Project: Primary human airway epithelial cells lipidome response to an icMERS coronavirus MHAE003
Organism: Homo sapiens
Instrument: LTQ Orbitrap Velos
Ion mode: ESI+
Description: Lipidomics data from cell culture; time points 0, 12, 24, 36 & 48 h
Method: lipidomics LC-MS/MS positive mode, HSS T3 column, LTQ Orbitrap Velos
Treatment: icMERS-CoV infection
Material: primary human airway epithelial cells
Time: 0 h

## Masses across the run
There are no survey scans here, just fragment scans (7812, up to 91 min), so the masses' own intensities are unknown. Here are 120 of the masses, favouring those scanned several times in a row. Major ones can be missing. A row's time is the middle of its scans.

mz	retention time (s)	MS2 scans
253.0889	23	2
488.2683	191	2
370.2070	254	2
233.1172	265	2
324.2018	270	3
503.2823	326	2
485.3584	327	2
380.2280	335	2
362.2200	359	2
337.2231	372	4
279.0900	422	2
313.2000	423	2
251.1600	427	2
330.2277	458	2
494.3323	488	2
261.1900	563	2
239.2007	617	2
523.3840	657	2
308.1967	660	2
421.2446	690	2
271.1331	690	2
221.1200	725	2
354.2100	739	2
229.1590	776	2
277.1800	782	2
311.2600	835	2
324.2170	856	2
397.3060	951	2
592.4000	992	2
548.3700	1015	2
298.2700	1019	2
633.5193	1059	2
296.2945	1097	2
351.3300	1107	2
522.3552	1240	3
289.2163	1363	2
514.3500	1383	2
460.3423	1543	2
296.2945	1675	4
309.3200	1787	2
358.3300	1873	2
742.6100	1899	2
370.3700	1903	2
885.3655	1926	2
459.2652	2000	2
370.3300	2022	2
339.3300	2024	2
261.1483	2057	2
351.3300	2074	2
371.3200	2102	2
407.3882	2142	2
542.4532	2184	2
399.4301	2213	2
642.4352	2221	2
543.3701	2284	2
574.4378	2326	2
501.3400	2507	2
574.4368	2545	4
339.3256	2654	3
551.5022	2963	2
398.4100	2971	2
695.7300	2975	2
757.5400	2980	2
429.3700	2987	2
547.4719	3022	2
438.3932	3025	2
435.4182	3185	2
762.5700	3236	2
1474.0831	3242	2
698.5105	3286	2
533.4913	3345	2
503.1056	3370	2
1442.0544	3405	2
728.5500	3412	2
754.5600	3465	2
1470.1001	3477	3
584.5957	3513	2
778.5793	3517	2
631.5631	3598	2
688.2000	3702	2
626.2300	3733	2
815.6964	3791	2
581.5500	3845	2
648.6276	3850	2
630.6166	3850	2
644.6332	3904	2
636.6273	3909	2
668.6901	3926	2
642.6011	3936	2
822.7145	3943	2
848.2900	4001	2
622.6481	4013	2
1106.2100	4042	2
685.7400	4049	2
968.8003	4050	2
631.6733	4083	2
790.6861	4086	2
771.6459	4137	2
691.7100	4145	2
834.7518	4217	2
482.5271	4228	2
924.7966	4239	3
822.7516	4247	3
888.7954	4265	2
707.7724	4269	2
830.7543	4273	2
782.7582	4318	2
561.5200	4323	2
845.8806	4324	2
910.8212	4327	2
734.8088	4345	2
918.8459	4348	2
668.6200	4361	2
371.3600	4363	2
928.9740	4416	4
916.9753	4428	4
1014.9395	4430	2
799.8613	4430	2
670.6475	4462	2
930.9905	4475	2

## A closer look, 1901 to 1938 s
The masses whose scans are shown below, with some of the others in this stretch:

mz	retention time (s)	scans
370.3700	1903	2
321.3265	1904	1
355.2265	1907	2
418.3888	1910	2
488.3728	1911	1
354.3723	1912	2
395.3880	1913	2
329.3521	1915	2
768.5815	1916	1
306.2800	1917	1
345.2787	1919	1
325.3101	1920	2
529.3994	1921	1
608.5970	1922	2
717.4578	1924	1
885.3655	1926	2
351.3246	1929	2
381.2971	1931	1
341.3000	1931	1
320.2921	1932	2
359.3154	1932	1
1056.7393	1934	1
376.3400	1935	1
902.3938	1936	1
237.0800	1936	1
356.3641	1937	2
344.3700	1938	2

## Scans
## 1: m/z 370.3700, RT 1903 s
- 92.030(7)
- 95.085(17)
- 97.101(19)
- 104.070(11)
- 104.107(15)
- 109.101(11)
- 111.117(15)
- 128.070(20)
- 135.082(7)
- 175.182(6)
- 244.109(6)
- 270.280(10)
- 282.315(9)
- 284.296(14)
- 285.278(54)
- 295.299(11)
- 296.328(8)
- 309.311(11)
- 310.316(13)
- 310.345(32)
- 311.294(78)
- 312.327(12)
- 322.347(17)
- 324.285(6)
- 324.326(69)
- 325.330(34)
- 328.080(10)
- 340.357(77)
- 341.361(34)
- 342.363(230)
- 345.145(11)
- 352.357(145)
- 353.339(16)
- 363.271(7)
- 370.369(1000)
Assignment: Ion formula probably C23H48NO2+. Confidence 0.77.
Peaks:
  95.085 C7H11+
  97.101 C7H13+
  104.070 C4H10NO2+
  104.107 C5H14NO+
  109.101 C8H13+
  111.117 C8H15+
  270.280 C17H36NO+
  282.315 C19H40N+
  284.296 C18H38NO+
  285.278 C18H37O2+
  295.299 C20H39O+
  310.345 C21H44N+
  311.294 C20H39O2+
  312.327 C20H42NO+
  322.347 C22H44N+
  324.326 C21H42NO+
  340.357 C22H46NO+
  352.357 C23H46NO+
  353.339 C23H45O2+
  370.369 C23H48NO2+ precursor

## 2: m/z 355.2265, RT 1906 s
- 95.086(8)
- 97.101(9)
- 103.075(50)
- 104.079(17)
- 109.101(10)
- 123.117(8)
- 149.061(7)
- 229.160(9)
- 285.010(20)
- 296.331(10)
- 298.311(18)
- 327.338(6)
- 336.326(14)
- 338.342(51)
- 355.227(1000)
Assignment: Fragments with one fitting formula: 123.117 C9H15+, 109.101 C8H13+, 97.101 C7H13+, 95.086 C7H11+.

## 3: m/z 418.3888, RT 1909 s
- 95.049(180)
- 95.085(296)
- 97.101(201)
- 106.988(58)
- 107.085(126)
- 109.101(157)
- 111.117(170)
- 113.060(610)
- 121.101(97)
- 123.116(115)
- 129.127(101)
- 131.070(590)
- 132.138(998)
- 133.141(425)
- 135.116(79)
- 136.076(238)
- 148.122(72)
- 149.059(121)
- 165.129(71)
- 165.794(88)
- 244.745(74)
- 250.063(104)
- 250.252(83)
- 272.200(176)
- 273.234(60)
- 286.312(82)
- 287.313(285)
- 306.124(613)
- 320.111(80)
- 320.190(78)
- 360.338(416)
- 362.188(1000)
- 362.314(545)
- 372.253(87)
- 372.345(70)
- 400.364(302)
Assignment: Fragments with one fitting formula: 135.116 C10H15+, 132.138 C7H18NO+, 123.116 C9H15+, 121.101 C9H13+, 111.117 C8H15+, 109.101 C8H13+, 107.085 C8H11+, 97.101 C7H13+, 95.085 C7H11+, 95.049 C6H7O+.

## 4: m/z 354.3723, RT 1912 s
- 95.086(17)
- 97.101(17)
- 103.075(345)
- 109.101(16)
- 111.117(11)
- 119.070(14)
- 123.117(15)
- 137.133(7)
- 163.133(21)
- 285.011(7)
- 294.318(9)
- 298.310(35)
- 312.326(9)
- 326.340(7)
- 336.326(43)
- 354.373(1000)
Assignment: Ion formula probably C23H48NO+.

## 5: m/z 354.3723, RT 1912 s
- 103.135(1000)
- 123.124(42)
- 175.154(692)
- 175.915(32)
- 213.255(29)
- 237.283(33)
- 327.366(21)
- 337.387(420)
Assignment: Ion formula probably C23H48NO+. A better scan would help confirm this. Much of the strong signal is not assigned to this ion.

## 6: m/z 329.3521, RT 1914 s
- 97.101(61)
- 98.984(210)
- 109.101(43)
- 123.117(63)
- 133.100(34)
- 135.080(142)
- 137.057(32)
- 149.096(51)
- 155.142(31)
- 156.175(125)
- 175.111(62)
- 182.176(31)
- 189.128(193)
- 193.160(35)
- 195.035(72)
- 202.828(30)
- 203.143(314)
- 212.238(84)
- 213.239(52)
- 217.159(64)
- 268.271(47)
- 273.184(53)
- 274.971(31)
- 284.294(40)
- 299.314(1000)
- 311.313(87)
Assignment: Fragments with one fitting formula: 156.175 C10H22N+, 123.117 C9H15+, 97.101 C7H13+.

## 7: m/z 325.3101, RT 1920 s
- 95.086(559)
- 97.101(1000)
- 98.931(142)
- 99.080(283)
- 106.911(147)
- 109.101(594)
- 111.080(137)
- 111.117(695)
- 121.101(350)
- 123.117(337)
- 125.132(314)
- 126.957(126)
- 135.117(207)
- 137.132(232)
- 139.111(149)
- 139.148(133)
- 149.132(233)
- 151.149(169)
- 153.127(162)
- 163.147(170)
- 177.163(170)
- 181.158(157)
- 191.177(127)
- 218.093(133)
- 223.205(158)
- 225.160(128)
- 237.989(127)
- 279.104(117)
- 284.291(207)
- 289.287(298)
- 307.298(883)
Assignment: C21H41O2+; most likely C21H40O2 as [M+H]+. No structure assigned. Confidence 0.90. Class: Fatty Acyls.
Peaks:
  95.086 C7H11+
  97.101 C7H13+
  99.080 C6H11O+
  109.101 C8H13+
  111.080 C7H11O+
  111.117 C8H15+
  121.101 C9H13+
  123.117 C9H15+
  125.132 C9H17+
  135.117 C10H15+
  137.132 C10H17+
  139.111 C9H15O+
  139.148 C10H19+
  149.132 C11H17+
  151.149 C11H19+
  153.127 C10H17O+
  163.147 C12H19+
  177.163 C13H21+
  181.158 C12H21O+
  223.205 C15H27O+
  289.287 C21H37+
  307.298 C21H39O+

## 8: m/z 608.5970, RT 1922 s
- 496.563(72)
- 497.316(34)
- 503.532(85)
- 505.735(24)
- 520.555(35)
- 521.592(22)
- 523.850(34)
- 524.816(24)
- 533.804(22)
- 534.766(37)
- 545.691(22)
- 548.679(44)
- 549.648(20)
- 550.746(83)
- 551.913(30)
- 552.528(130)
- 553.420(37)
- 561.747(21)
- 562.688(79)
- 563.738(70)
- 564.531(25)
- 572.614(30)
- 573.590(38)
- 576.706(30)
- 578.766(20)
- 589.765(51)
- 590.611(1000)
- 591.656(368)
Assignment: Ion formula probably C39H78NO3+. A better scan would help confirm this. Much of the strong signal is not assigned to this ion.

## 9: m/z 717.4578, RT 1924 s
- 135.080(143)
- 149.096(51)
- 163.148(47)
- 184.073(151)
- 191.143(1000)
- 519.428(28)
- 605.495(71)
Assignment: [M+NH4]+ of C42H57N3O6, probably Antioxidant TH-1790, Cc1cc(C(C)(C)C)c(O)c(C)c1Cn1c(=O)n(Cc2c(C)cc(C(C)(C)C)c(O)c2C)c(=O)n(Cc2c(C)cc(C(C)(C)C)c(O)c2C)c1=O. Confidence 0.81.
Peaks:
  135.080 C9H11O+
  149.096 C10H13O+
  163.148 C12H19+
  191.143 C13H19O+ (piece *Cc1c(C)cc(C(C)(C)C)c(O)c1C)
Chance of each structure for C42H57N3O6 [M+NH4]+:
  Antioxidant TH-1790, Cc1cc(C(C)(C)C)c(O)c(C)c1Cn1c(=O)n(Cc2c(C)cc(C(C)(C)C)c(O)c2C)c(=O)n(Cc2c(C)cc(C(C)(C)C)c(O)c2C)c1=O: 81%
  none of these: 19%

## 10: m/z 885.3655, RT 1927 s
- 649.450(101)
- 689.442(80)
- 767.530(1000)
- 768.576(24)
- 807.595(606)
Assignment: Ion formula probably C53H59O8P2+. A better scan would help confirm this. Much of the strong signal is not assigned to this ion.

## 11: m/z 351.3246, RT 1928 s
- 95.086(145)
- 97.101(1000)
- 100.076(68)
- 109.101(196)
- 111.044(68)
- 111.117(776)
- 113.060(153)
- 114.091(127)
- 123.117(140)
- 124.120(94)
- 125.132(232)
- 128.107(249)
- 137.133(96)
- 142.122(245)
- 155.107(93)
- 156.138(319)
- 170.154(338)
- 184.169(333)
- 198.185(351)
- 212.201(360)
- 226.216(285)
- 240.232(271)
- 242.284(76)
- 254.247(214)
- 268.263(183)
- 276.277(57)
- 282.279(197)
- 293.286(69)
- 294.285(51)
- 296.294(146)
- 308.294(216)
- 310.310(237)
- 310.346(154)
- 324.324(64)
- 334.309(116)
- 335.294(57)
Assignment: Ion formula probably C23H43O2+. Much of the strong signal is not assigned to this ion.

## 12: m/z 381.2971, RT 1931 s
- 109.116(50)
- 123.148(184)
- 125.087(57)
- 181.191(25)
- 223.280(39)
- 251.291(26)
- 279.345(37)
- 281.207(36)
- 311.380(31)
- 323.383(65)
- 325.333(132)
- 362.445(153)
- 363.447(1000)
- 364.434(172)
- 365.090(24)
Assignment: Ion formula probably C21H42NaO4+. A better scan would help confirm this.

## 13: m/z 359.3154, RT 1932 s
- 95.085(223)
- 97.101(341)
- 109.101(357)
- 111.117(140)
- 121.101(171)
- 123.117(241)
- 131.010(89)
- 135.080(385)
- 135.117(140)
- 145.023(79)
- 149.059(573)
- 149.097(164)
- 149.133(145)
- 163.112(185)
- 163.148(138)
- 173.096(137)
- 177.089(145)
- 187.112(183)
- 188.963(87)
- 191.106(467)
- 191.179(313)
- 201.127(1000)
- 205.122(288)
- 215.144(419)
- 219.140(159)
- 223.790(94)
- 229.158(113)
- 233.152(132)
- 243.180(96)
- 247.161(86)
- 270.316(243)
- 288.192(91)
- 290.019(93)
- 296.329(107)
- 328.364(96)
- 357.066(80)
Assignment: The ion is C21H43O4+.

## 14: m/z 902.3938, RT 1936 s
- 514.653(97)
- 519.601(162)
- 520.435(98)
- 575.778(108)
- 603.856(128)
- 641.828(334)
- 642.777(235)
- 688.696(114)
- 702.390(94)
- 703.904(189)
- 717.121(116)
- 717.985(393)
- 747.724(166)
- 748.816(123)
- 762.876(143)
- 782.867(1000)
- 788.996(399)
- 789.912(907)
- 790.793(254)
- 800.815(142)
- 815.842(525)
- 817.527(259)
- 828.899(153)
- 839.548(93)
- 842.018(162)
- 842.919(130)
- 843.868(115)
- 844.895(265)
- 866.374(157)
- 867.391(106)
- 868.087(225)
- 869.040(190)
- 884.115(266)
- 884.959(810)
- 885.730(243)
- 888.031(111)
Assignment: Ion formula probably C53H62NO8P2+. Another ion of the same compound would help confirm this. Much of the strong signal is not assigned to this ion.

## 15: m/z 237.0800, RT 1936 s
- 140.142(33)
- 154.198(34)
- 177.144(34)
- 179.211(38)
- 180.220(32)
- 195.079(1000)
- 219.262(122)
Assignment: The ion is C10H13N4OS+. A better scan would help confirm this. Much of the strong signal is not assigned to this ion.

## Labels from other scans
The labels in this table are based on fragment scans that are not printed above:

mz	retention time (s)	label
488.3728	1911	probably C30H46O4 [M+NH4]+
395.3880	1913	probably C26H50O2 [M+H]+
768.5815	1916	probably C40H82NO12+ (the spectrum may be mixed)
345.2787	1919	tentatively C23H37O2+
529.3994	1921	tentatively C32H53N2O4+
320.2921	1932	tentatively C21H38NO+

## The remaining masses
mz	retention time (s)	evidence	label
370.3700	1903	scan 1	tentatively C23H48NO2+
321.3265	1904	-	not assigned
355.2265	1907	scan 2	not assigned
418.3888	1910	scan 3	not assigned
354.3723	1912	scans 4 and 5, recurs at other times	tentatively C23H48NO+ (perhaps background, or a peak's tail)
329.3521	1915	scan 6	not assigned
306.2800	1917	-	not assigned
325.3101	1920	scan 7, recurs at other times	probably C21H40O2 [M+H]+ (perhaps background, or a peak's tail)
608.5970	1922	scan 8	tentatively C39H78NO3+ (the spectrum may be mixed)
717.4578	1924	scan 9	likely Antioxidant TH-1790, C42H57N3O6 [M+NH4]+, usually a lab contaminant
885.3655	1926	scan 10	tentatively C53H59O8P2+ (the spectrum may be mixed)
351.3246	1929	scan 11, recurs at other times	tentatively C23H43O2+ (the spectrum may be mixed) (perhaps background, or a peak's tail)
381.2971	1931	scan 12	tentatively C21H42NaO4+
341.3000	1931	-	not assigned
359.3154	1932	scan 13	probably C21H43O4+
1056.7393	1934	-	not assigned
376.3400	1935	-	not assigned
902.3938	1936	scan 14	tentatively C53H62NO8P2+ (the spectrum may be mixed)
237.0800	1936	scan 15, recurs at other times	probably C10H13N4OS+ (the spectrum may be mixed) (perhaps background, or a peak's tail)
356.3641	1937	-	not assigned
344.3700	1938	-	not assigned